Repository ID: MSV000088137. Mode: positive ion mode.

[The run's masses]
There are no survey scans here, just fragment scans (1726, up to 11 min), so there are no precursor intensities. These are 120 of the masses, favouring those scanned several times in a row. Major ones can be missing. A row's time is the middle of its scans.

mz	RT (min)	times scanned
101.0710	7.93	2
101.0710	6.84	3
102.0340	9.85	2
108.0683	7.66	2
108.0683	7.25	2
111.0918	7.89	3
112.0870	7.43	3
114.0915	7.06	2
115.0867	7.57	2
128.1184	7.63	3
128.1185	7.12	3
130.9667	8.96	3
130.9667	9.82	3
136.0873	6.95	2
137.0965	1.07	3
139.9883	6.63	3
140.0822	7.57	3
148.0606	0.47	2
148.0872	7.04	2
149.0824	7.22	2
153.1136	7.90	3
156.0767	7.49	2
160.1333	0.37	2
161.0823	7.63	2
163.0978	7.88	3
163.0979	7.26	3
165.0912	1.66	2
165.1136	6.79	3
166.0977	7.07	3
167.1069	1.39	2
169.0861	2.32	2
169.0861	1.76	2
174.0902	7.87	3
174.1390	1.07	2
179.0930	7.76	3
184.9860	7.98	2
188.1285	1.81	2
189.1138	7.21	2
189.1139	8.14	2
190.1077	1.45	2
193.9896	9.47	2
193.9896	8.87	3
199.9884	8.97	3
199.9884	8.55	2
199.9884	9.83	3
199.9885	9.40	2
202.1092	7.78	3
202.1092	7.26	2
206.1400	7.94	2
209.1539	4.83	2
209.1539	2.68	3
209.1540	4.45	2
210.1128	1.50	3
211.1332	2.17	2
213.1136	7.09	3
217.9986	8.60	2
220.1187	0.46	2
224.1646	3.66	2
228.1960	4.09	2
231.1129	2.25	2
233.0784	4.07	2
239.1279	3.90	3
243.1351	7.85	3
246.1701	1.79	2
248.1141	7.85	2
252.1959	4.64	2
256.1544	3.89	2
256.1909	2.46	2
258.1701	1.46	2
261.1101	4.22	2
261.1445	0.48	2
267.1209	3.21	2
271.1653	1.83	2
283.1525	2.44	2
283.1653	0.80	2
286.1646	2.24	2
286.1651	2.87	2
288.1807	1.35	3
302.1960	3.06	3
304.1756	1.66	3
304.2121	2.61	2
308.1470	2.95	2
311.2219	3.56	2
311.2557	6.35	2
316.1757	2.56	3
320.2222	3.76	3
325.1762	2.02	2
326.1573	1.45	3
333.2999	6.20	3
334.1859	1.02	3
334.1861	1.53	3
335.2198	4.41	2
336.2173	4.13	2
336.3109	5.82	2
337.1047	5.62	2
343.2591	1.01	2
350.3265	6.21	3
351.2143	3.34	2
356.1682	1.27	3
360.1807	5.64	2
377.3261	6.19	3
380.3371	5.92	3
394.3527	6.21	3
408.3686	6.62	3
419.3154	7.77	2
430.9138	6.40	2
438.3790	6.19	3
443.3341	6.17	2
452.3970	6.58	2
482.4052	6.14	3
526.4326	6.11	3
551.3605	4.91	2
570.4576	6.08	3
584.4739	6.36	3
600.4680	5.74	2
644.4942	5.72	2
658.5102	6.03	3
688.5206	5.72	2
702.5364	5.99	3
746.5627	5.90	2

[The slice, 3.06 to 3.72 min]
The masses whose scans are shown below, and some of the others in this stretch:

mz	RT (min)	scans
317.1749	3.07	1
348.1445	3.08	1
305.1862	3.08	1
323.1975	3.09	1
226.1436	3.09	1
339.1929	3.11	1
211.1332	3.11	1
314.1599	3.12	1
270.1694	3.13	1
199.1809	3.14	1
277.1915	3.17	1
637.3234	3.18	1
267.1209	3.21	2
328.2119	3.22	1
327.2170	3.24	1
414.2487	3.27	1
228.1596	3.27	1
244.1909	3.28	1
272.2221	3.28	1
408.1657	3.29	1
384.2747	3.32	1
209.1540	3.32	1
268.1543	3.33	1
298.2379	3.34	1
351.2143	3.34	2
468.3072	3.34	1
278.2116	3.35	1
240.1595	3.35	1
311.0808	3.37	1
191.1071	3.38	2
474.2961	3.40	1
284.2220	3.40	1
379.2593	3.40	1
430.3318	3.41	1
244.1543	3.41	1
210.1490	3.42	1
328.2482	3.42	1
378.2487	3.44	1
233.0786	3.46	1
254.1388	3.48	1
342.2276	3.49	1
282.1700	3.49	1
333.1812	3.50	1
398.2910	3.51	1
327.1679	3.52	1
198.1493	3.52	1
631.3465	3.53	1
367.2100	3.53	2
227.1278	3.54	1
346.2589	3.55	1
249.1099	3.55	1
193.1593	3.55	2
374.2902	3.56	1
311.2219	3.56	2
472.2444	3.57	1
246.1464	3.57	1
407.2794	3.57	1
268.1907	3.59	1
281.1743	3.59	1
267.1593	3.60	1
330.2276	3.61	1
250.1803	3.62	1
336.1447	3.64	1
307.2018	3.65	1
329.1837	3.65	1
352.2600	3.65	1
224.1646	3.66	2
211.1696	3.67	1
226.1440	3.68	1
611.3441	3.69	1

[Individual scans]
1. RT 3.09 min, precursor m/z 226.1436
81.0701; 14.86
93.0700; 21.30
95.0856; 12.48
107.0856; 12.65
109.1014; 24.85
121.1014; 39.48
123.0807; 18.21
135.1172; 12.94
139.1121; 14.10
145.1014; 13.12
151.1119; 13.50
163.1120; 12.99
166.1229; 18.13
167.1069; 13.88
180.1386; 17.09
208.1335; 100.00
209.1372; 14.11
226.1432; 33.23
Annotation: Composition C12H20NO3+; not identified further.
Annotated peaks: 226.1432 C12H20NO3+ (precursor) | 208.1335 C12H18NO2+ loss of H2O | 180.1386 C11H18NO+ loss of CH2O2 | 167.1069 C10H15O2+ loss of C2H5NO | 166.1229 C10H16NO+ loss of C2H4O2 | 163.1120 C11H15O+ loss of CH5NO2 | 151.1119 C10H15O+ loss of C2H5NO2 | 145.1014 C11H13+ | 139.1121 C9H15O+ loss of C3H5NO2 | 135.1172 C10H15+ loss of C2H5NO3 | 123.0807 C8H11O+ | 121.1014 C9H13+ | 109.1014 C8H13+ | 107.0856 C8H11+ | 95.0856 C7H11+ | 93.0700 C7H9+ | 81.0701 C6H9+

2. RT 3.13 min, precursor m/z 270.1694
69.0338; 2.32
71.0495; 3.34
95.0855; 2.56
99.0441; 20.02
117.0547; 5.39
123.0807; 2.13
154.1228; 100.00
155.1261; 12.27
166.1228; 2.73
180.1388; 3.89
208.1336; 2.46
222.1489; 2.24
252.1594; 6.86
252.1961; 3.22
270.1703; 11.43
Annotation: Ion C14H24NO4+, likely [M+H]+ of C14H23NO4; structure open.
Annotated peaks: 270.1703 C14H24NO4+ (precursor) | 252.1594 C14H22NO3+ loss of H2O | 154.1228 C9H16NO+ | 117.0547 C5H9O3+ | 99.0441 C5H7O2+

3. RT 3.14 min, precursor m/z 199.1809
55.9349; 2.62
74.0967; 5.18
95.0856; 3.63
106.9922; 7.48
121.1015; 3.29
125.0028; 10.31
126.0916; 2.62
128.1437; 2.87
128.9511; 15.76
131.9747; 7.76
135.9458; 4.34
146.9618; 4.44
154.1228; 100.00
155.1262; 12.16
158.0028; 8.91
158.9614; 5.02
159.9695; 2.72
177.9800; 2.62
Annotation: Best ion formula, uncertain: C11H23N2O+. The call may need more than this one scan.
Annotated peaks: 154.1228 C9H16NO+ loss of C2H7N | 74.0967 C4H12N+
Structure candidates for C11H22N2O [M+H]+, most likely first: 3-cyclohexyl-1,1-diethylurea, CCN(CC)C(=O)NC1CCCCC1 10% | none of these 90%

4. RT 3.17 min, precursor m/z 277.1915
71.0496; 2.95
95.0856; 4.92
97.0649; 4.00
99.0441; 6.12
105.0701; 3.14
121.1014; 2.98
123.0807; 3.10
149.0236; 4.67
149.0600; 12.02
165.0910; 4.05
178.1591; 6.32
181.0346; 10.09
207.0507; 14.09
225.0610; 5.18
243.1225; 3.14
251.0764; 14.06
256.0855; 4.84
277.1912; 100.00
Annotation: Fragments with one fitting formula: 123.0807 C8H11O+, 121.1014 C9H13+, 105.0701 C8H9+, 99.0441 C5H7O2+, 97.0649 C6H9O+, 95.0856 C7H11+, 71.0496 C4H7O+.

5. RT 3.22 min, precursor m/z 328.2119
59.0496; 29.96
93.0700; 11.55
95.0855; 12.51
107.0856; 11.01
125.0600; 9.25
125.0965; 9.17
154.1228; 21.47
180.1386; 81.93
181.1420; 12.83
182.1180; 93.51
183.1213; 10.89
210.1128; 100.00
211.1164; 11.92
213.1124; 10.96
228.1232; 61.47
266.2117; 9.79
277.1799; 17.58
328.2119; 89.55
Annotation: Best ion formula, uncertain: C17H30NO5+. This ion alone may not settle the call.
Annotated peaks: 328.2119 C17H30NO5+ (precursor) | 266.2117 C16H28NO2+ loss of CH2O3 | 228.1232 C11H18NO4+ | 213.1124 C11H17O4+ | 210.1128 C11H16NO3+ | 182.1180 C10H16NO2+ | 180.1386 C11H18NO+ | 154.1228 C9H16NO+ | 125.0965 C8H13O+ | 125.0600 C7H9O2+ | 107.0856 C8H11+ | 95.0855 C7H11+ | 93.0700 C7H9+ | 59.0496 C3H7O+

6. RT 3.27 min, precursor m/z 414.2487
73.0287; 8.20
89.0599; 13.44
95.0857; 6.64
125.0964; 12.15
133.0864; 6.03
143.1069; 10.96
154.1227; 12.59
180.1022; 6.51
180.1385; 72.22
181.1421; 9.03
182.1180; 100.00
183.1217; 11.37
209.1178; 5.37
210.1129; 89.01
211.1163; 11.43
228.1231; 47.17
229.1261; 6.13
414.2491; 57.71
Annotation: Level 4: C21H36NO7+.
Annotated peaks: 414.2491 C21H36NO7+ (precursor) | 228.1231 C11H18NO4+ | 210.1129 C11H16NO3+ | 209.1178 C12H17O3+ | 182.1180 C10H16NO2+ | 180.1385 C11H18NO+ | 180.1022 C10H14NO2+ | 154.1227 C9H16NO+ | 143.1069 C8H15O2+ | 133.0864 C6H13O3+ | 125.0964 C8H13O+ | 95.0857 C7H11+ | 89.0599 C4H9O2+ | 73.0287 C3H5O2+

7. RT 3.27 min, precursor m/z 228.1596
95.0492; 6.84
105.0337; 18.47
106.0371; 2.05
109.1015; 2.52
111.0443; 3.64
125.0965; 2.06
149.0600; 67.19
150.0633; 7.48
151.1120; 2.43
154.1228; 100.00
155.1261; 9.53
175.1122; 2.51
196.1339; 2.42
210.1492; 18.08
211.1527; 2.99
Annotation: Composition C12H22NO3+; not identified further.
Annotated peaks: 210.1492 C12H20NO2+ loss of H2O | 154.1228 C9H16NO+ loss of C3H6O2 | 105.0337 C7H5O+ | 95.0492 C6H7O+

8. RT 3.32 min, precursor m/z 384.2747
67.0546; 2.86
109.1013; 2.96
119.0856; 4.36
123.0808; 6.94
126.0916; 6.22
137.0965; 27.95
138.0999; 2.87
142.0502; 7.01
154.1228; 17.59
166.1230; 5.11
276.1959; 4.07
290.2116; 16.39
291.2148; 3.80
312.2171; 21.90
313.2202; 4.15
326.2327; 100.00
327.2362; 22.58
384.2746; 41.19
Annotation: Best ion formula, uncertain: C21H38NO5+.
Annotated peaks: 384.2746 C21H38NO5+ (precursor) | 326.2327 C18H32NO4+ loss of C3H6O | 312.2171 C17H30NO4+ loss of C4H8O | 290.2116 C18H28NO2+ | 166.1230 C10H16NO+ | 154.1228 C9H16NO+ | 142.0502 C6H8NO3+ | 137.0965 C9H13O+ | 126.0916 C7H12NO+ | 123.0808 C8H11O+ | 119.0856 C9H11+

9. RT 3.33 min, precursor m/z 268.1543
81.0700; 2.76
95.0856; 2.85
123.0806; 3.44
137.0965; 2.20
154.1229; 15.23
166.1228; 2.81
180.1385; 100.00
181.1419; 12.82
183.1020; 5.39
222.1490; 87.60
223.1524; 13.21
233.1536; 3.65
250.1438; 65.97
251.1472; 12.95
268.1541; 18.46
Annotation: Ion C14H22NO4+, likely [M+H]+ of C14H21NO4; structure open. Class: Carboxylic acids and derivatives.
Annotated peaks: 268.1541 C14H22NO4+ (precursor) | 250.1438 C14H20NO3+ loss of H2O | 222.1490 C13H20NO2+ loss of CH2O2 | 183.1020 C10H15O3+ loss of C4H7NO | 180.1385 C11H18NO+ loss of C3H4O3 | 154.1229 C9H16NO+

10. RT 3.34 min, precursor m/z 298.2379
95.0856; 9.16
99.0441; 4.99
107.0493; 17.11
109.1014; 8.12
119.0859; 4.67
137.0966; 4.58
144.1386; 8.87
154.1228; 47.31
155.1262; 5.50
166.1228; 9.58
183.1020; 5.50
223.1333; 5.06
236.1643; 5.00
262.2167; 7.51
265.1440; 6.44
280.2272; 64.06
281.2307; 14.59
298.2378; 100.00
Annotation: Ion C17H32NO3+, likely [M+H]+ of C17H31NO3; structure open.
Annotated peaks: 298.2378 C17H32NO3+ (precursor) | 280.2272 C17H30NO2+ loss of H2O | 262.2167 C17H28NO+ loss of 2 H2O | 236.1643 C14H22NO2+ | 183.1020 C10H15O3+ | 166.1228 C10H16NO+ | 154.1228 C9H16NO+ | 144.1386 C8H18NO+ | 137.0966 C9H13O+ | 119.0859 C9H11+ | 109.1014 C8H13+ | 107.0493 C7H7O+ | 99.0441 C5H7O2+ | 95.0856 C7H11+

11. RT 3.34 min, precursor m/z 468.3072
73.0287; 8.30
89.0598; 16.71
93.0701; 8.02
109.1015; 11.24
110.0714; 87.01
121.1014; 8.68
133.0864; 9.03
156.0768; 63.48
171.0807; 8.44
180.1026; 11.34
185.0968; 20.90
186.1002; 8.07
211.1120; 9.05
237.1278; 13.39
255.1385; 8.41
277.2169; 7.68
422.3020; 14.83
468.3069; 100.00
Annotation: Best ion formula, uncertain: C24H42N3O6+. Class: Carboxylic acids and derivatives.
Annotated peaks: 468.3069 C24H42N3O6+ (precursor) | 422.3020 C23H40N3O4+ loss of CH2O2 | 277.2169 C18H29O2+ | 255.1385 C17H19O2+ | 237.1278 C17H17O+ | 211.1120 C15H15O+ | 185.0968 C13H13O+ | 180.1026 C10H14NO2+ | 171.0807 C12H11O+ | 156.0768 C6H10N3O2+ | 121.1014 C9H13+ | 110.0714 C5H8N3+ | 109.1015 C8H13+ | 93.0701 C7H9+ | 73.0287 C3H5O2+

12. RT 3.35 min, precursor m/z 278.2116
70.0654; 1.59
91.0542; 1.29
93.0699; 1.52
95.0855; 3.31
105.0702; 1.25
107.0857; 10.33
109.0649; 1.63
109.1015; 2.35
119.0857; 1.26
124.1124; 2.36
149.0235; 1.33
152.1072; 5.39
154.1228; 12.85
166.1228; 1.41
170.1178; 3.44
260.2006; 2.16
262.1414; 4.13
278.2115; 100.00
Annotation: Composition C17H28NO2+; not identified further.
Annotated peaks: 278.2115 C17H28NO2+ (precursor) | 260.2006 C17H26NO+ loss of H2O | 170.1178 C9H16NO2+ | 166.1228 C10H16NO+ | 154.1228 C9H16NO+ | 152.1072 C9H14NO+ | 124.1124 C8H14N+ | 119.0857 C9H11+ | 109.1015 C8H13+ | 109.0649 C7H9O+ | 107.0857 C8H11+ | 105.0702 C8H9+ | 95.0855 C7H11+ | 93.0699 C7H9+ | 91.0542 C7H7+ | 70.0654 C4H8N+

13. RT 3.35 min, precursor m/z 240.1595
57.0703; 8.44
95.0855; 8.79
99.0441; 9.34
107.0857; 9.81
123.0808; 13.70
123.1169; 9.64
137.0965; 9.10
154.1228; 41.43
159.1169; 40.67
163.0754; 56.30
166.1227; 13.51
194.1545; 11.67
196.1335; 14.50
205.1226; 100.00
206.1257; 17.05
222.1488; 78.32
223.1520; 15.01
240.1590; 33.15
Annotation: Composition C13H22NO3+; not identified further.
Annotated peaks: 240.1590 C13H22NO3+ (precursor) | 222.1488 C13H20NO2+ loss of H2O | 205.1226 C13H17O2+ loss of H2O + NH3 | 196.1335 C11H18NO2+ loss of C2H4O | 194.1545 C12H20NO+ loss of CH2O2 | 166.1227 C10H16NO+ loss of C3H6O2 | 163.0754 C10H11O2+ | 159.1169 C12H15+ | 154.1228 C9H16NO+ loss of C4H6O2 | 137.0965 C9H13O+ | 123.1169 C9H15+ | 123.0808 C8H11O+ | 107.0857 C8H11+ | 99.0441 C5H7O2+ | 95.0855 C7H11+ | 57.0703 C4H9+

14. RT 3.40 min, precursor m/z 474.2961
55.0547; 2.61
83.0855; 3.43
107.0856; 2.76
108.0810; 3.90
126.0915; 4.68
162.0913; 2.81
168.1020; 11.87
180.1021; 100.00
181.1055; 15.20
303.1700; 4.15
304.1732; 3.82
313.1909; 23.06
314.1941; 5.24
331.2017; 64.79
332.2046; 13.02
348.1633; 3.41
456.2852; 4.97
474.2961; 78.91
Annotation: Tentative formulas, best first: C26H40N3O5+, score 0.59. The first would be C26H39N3O5 as [M+H]+. Assuming C26H40N3O5+: fragments: 456.2852 C26H38N3O4+, 331.2017 C19H27N2O3+, 313.1909 C19H25N2O2+, 303.1700 C17H23N2O3+, 180.1021 C10H14NO2+, 168.1020 C9H14NO2+, 126.0915 C7H12NO+.

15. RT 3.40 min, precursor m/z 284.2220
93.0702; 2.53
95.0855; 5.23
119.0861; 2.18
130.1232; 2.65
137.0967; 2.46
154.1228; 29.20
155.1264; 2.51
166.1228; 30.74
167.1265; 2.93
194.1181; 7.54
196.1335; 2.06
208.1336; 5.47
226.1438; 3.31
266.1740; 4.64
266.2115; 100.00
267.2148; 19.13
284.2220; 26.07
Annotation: Composition C16H30NO3+; not identified further.
Annotated peaks: 284.2220 C16H30NO3+ (precursor) | 266.2115 C16H28NO2+ loss of H2O | 166.1228 C10H16NO+ | 154.1228 C9H16NO+ | 95.0855 C7H11+

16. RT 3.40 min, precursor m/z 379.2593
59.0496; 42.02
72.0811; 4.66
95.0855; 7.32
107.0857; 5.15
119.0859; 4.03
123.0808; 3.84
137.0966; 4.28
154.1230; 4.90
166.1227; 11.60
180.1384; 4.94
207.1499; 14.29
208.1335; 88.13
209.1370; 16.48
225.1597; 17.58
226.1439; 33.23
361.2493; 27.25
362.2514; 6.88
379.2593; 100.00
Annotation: Ion C21H35N2O4+, likely [M+H]+ of C21H34N2O4; structure open.
Annotated peaks: 379.2593 C21H35N2O4+ (precursor) | 361.2493 C21H33N2O3+ loss of H2O | 226.1439 C12H20NO3+ | 225.1597 C12H21N2O2+ | 208.1335 C12H18NO2+ | 207.1499 C12H19N2O+ | 180.1384 C11H18NO+ | 166.1227 C10H16NO+ | 154.1230 C9H16NO+ | 137.0966 C9H13O+ | 123.0808 C8H11O+ | 119.0859 C9H11+ | 107.0857 C8H11+ | 95.0855 C7H11+ | 72.0811 C4H10N+ | 59.0496 C3H7O+

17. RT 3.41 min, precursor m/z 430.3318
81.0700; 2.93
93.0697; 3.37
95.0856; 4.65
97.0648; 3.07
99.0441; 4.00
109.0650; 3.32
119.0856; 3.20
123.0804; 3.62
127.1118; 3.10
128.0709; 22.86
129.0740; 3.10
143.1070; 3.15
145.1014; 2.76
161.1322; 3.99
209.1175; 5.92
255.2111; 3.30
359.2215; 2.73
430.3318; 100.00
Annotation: Best ion formula, uncertain: C27H44NO3+.
Annotated peaks: 430.3318 C27H44NO3+ (precursor) | 255.2111 C19H27+ | 209.1175 C12H17O3+ | 161.1322 C12H17+ | 145.1014 C11H13+ | 143.1070 C8H15O2+ | 128.0709 C6H10NO2+ | 127.1118 C8H15O+ | 123.0804 C8H11O+ | 119.0856 C9H11+ | 109.0650 C7H9O+ | 99.0441 C5H7O2+ | 97.0648 C6H9O+ | 95.0856 C7H11+ | 93.0697 C7H9+ | 81.0700 C6H9+

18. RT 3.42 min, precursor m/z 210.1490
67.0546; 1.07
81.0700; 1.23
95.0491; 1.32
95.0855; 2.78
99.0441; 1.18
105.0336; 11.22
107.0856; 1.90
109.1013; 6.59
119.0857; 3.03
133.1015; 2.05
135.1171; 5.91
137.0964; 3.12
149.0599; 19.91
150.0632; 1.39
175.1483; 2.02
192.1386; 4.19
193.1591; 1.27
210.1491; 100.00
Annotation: Best ion formula, uncertain: C12H20NO2+.
Annotated peaks: 210.1491 C12H20NO2+ (precursor) | 192.1386 C12H18NO+ loss of H2O | 137.0964 C9H13O+ loss of C3H7NO | 135.1171 C10H15+ loss of C2H5NO2 | 133.1015 C10H13+ loss of C2H7NO2 | 119.0857 C9H11+ loss of C3H9NO2 | 109.1013 C8H13+ | 107.0856 C8H11+ | 105.0336 C7H5O+ | 99.0441 C5H7O2+ | 95.0855 C7H11+ | 95.0491 C6H7O+ | 81.0700 C6H9+ | 67.0546 C5H7+

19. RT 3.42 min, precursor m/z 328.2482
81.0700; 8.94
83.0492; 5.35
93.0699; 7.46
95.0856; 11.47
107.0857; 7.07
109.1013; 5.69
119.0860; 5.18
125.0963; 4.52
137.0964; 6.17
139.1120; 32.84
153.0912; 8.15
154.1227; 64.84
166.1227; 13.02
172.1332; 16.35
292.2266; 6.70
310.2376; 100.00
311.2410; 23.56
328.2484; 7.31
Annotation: Ion C18H34NO4+, likely [M+H]+ of C18H33NO4; structure open.
Annotated peaks: 328.2484 C18H34NO4+ (precursor) | 310.2376 C18H32NO3+ loss of H2O | 292.2266 C18H30NO2+ loss of 2 H2O | 172.1332 C9H18NO2+ | 166.1227 C10H16NO+ | 154.1227 C9H16NO+ | 153.0912 C9H13O2+ | 139.1120 C9H15O+ | 137.0964 C9H13O+ | 125.0963 C8H13O+ | 119.0860 C9H11+ | 109.1013 C8H13+ | 107.0857 C8H11+ | 95.0856 C7H11+ | 93.0699 C7H9+ | 83.0492 C5H7O+ | 81.0700 C6H9+

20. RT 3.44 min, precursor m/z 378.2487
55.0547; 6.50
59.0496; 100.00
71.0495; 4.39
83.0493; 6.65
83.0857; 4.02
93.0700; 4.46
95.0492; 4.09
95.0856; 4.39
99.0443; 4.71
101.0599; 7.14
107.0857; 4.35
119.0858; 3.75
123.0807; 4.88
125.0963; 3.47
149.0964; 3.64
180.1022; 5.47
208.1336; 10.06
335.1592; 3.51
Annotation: Ion C18H36NO7+, likely [M+NH4]+ of C18H32O7; structure open.
Annotated peaks: 180.1022 C10H14NO2+ | 123.0807 C8H11O+ | 107.0857 C8H11+ | 101.0599 C5H9O2+ | 99.0443 C5H7O2+ | 95.0856 C7H11+ | 95.0492 C6H7O+ | 93.0700 C7H9+ | 83.0857 C6H11+ | 83.0493 C5H7O+ | 71.0495 C4H7O+ | 59.0496 C3H7O+ | 55.0547 C4H7+

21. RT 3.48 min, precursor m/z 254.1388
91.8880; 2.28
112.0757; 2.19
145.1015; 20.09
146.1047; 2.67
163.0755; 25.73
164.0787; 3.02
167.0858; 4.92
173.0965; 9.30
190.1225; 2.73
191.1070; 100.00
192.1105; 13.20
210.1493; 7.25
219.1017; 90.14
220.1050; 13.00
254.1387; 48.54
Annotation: Best structure, with high confidence: Ibuprofen carboxy acid, CC(Cc1ccc(C(C)C(=O)O)cc1)C(=O)O (C13H16O4, [M+NH4]+). Class: Phenylpropanoic acids.
Annotated peaks: 254.1387 C13H20NO4+ (precursor) | 219.1017 C13H15O3+ loss of H2O + NH3 | 210.1493 C12H20NO2+ loss of CO2 | 191.1070 C12H15O2+ loss of CH5NO2 | 173.0965 C12H13O+ | 163.0755 C10H11O2+ loss of C3H9NO2 | 145.1015 C11H13+
Structure candidates for C13H16O4 [M+NH4]+, most likely first: Ibuprofen carboxy acid, CC(Cc1ccc(C(C)C(=O)O)cc1)C(=O)O 92% | none of these 8%

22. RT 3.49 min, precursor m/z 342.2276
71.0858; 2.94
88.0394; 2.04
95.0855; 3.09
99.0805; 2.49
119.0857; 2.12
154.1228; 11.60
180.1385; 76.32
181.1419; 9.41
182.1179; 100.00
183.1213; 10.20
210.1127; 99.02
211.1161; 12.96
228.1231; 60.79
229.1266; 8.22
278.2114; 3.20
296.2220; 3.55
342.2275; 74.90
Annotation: Ion C18H32NO5+, likely [M+H]+ of C18H31NO5; structure open. Class: Carboxylic acids and derivatives.
Annotated peaks: 342.2275 C18H32NO5+ (precursor) | 228.1231 C11H18NO4+ | 210.1127 C11H16NO3+ | 182.1179 C10H16NO2+ | 180.1385 C11H18NO+ | 154.1228 C9H16NO+

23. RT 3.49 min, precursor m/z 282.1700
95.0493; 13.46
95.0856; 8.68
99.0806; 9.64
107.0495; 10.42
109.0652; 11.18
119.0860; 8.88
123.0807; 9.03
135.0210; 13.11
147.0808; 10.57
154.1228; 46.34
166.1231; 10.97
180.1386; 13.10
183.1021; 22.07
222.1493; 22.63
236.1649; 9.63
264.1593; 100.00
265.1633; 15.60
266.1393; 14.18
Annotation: Composition C15H24NO4+; not identified further.
Annotated peaks: 266.1393 C14H20NO4+ loss of CH4 | 264.1593 C15H22NO3+ loss of H2O | 236.1649 C14H22NO2+ loss of CH2O2 | 222.1493 C13H20NO2+ loss of C2H4O2 | 183.1021 C10H15O3+ loss of C5H9NO | 180.1386 C11H18NO+ | 166.1231 C10H16NO+ | 154.1228 C9H16NO+ | 147.0808 C10H11O+ | 123.0807 C8H11O+ | 119.0860 C9H11+ | 109.0652 C7H9O+ | 107.0495 C7H7O+ | 99.0806 C6H11O+ | 95.0856 C7H11+ | 95.0493 C6H7O+

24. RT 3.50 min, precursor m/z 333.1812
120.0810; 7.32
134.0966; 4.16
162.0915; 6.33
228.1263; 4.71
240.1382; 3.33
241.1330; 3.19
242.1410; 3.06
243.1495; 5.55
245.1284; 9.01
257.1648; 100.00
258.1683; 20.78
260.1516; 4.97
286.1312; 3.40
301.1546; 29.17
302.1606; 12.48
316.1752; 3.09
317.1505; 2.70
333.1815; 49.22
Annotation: Ion C18H25N2O4+, likely [M+H]+ of C18H24N2O4; structure open.
Annotated peaks: 333.1815 C18H25N2O4+ (precursor) | 301.1546 C17H21N2O3+ loss of CH4O | 257.1648 C16H21N2O+ loss of C2H4O3 | 245.1284 C14H17N2O2+ loss of C4H8O2 | 243.1495 C15H19N2O+ loss of C3H6O3 | 162.0915 C10H12NO+ | 134.0966 C9H12N+ | 120.0810 C8H10N+

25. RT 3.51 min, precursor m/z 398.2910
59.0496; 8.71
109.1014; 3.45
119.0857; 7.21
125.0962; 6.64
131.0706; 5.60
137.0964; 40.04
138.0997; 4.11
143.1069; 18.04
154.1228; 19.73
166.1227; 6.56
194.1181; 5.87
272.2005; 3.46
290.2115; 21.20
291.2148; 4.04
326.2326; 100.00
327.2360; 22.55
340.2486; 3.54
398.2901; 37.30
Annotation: Fragments with one fitting formula: 166.1227 C10H16NO+, 154.1228 C9H16NO+, 143.1069 C8H15O2+, 137.0964 C9H13O+, 131.0706 C6H11O3+, 125.0962 C8H13O+, 119.0857 C9H11+, 59.0496 C3H7O+. Tentative formulas, best first: C22H40NO5+, score 0.38.

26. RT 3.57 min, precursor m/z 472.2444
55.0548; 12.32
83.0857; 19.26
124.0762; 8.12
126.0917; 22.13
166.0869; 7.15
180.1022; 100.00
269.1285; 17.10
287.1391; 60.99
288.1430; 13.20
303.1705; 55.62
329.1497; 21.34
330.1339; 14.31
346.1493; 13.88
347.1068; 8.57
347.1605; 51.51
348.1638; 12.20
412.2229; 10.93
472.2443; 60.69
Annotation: Composition C25H34N3O6+; not identified further.
Annotated peaks: 472.2443 C25H34N3O6+ (precursor) | 412.2229 C23H30N3O4+ loss of C2H4O2 | 347.1605 C18H23N2O5+ | 330.1339 C18H20NO5+ | 329.1497 C18H21N2O4+ | 303.1705 C17H23N2O3+ | 287.1391 C16H19N2O3+ | 269.1285 C16H17N2O2+ | 180.1022 C10H14NO2+ | 166.0869 C9H12NO2+ | 126.0917 C7H12NO+ | 124.0762 C7H10NO+ | 83.0857 C6H11+ | 55.0548 C4H7+

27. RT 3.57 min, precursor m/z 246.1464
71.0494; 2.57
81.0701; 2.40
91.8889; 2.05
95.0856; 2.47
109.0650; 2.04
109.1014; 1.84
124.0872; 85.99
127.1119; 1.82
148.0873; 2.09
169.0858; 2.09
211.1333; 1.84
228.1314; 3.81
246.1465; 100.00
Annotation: Composition C13H21NNaO2+; not identified further. This ion alone may not settle the call.

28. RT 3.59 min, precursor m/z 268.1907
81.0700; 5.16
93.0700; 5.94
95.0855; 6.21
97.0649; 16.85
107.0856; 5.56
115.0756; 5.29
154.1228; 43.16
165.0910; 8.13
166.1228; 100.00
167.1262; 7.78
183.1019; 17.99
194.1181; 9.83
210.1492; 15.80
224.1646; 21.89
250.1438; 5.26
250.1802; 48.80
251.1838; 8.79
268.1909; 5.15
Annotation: Composition C15H26NO3+; not identified further.
Annotated peaks: 268.1909 C15H26NO3+ (precursor) | 250.1802 C15H24NO2+ loss of H2O | 224.1646 C13H22NO2+ loss of C2H4O | 210.1492 C12H20NO2+ loss of C3H6O | 194.1181 C11H16NO2+ loss of C4H10O | 183.1019 C10H15O3+ loss of C5H11N | 166.1228 C10H16NO+ | 165.0910 C10H13O2+ | 154.1228 C9H16NO+ | 115.0756 C6H11O2+ | 107.0856 C8H11+ | 97.0649 C6H9O+ | 95.0855 C7H11+ | 93.0700 C7H9+ | 81.0700 C6H9+

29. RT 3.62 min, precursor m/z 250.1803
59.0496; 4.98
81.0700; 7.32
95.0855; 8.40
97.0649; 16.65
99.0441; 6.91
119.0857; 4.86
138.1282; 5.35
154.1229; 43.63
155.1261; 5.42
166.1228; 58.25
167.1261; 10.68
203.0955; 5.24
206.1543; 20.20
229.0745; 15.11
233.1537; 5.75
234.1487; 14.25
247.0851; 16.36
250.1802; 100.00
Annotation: Composition C15H24NO2+; not identified further.
Annotated peaks: 250.1802 C15H24NO2+ (precursor) | 234.1487 C14H20NO2+ loss of CH4 | 233.1537 C15H21O2+ loss of NH3 | 206.1543 C13H20NO+ loss of C2H4O | 166.1228 C10H16NO+ loss of C5H8O | 154.1229 C9H16NO+ loss of C6H8O | 138.1282 C9H16N+ | 119.0857 C9H11+ | 99.0441 C5H7O2+ | 97.0649 C6H9O+ | 95.0855 C7H11+ | 81.0700 C6H9+ | 59.0496 C3H7O+

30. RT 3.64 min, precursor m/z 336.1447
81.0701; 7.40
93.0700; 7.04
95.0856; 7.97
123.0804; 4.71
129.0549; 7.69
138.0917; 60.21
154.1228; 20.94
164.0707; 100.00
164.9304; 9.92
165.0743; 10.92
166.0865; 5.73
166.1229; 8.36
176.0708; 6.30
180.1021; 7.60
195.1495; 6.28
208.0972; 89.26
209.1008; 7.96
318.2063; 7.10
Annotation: Composition C17H22NO6+; not identified further.
Annotated peaks: 208.0972 C11H14NO3+ | 180.1021 C10H14NO2+ | 176.0708 C10H10NO2+ | 166.1229 C10H16NO+ | 166.0865 C9H12NO2+ | 164.0707 C9H10NO2+ | 154.1228 C9H16NO+ | 138.0917 C8H12NO+ | 129.0549 C6H9O3+ | 123.0804 C8H11O+ | 95.0856 C7H11+ | 93.0700 C7H9+ | 81.0701 C6H9+

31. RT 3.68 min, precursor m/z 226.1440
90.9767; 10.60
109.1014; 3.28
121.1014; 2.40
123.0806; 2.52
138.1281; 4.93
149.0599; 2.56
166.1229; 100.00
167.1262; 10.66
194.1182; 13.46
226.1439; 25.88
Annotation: Ion C12H20NO3+, likely [M+H]+ of C12H19NO3; structure open. Class: Carboxylic acids and derivatives.
Annotated peaks: 226.1439 C12H20NO3+ (precursor) | 194.1182 C11H16NO2+ loss of CH4O | 166.1229 C10H16NO+ loss of C2H4O2 | 138.1281 C9H16N+ loss of C3H4O3
Structure candidates for C12H19NO3 [M+H]+, most likely first: methyl 2-(3-oxo-2-azaspiro[4.5]decan-2-yl)acetate, COC(=O)CN1CC2(CCCCC2)CC1=O (in silico) 20% | none of these 80%

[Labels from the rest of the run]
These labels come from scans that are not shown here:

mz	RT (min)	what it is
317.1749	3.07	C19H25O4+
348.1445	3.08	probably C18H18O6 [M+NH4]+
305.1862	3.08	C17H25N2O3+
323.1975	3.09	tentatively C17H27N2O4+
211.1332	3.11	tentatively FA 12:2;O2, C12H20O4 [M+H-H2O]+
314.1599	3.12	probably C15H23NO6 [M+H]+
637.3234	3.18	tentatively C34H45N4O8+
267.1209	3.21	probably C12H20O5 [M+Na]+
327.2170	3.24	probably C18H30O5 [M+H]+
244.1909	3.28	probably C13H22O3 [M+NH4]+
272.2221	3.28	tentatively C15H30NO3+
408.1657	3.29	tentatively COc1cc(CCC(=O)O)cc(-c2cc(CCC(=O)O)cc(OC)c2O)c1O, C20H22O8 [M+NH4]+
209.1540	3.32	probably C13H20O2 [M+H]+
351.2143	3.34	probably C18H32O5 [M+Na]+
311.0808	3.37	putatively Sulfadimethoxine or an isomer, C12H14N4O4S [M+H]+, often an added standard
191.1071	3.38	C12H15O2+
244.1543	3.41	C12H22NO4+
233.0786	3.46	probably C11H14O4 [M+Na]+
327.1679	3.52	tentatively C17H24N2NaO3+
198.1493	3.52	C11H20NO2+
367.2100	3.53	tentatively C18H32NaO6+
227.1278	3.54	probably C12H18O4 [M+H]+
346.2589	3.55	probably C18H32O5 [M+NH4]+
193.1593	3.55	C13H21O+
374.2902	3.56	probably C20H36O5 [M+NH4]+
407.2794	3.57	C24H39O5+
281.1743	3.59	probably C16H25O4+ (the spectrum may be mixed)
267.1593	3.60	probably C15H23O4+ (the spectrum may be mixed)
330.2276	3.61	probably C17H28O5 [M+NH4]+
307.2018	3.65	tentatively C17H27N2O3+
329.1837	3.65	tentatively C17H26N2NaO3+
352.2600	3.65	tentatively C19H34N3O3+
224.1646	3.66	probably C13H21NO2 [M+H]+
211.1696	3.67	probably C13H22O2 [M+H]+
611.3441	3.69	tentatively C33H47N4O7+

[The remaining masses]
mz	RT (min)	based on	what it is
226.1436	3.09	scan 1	C12H20NO3+
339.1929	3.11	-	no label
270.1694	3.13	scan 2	probably C14H23NO4 [M+H]+
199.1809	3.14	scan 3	tentatively C11H23N2O+
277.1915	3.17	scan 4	no label
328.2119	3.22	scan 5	tentatively C17H30NO5+
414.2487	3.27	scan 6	C21H36NO7+
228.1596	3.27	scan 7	C12H22NO3+
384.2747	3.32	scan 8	tentatively C21H38NO5+
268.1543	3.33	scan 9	probably C14H21NO4 [M+H]+
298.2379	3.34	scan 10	probably C17H31NO3 [M+H]+
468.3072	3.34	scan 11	tentatively C24H42N3O6+
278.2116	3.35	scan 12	C17H28NO2+
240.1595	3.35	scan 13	C13H22NO3+
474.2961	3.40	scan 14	no label
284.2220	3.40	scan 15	C16H30NO3+
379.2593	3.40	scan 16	probably C21H34N2O4 [M+H]+
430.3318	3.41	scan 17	tentatively C27H44NO3+
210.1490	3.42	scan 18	tentatively C12H20NO2+
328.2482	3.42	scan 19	probably C18H33NO4 [M+H]+
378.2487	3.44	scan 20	probably C18H32O7 [M+NH4]+
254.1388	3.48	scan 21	Ibuprofen carboxy acid, C13H16O4 [M+NH4]+
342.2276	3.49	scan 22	probably C18H31NO5 [M+H]+
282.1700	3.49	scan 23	C15H24NO4+
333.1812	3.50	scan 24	probably C18H24N2O4 [M+H]+
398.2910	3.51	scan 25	no label
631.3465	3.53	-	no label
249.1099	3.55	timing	probably [M+Na]+ of the molecule that gives 227.1278 (C12H18O4)
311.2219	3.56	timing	probably [M+H-H2O]+ of the molecule that gives 346.2589 (C18H32O5)
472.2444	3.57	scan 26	C25H34N3O6+
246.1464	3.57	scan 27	probably C13H21NNaO2+
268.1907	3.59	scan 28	C15H26NO3+
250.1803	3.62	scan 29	C15H24NO2+
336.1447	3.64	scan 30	C17H22NO6+
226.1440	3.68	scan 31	probably C12H19NO3 [M+H]+

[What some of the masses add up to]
- At 3.54 min, 2 masses probably come from one molecule, C12H18O4: 227.1278 [M+H]+ and 249.1099 [M+Na]+.
- At 3.55 min, 2 masses probably come from one molecule, C18H32O5: 346.2589 [M+NH4]+ and 311.2219 [M+H-H2O]+.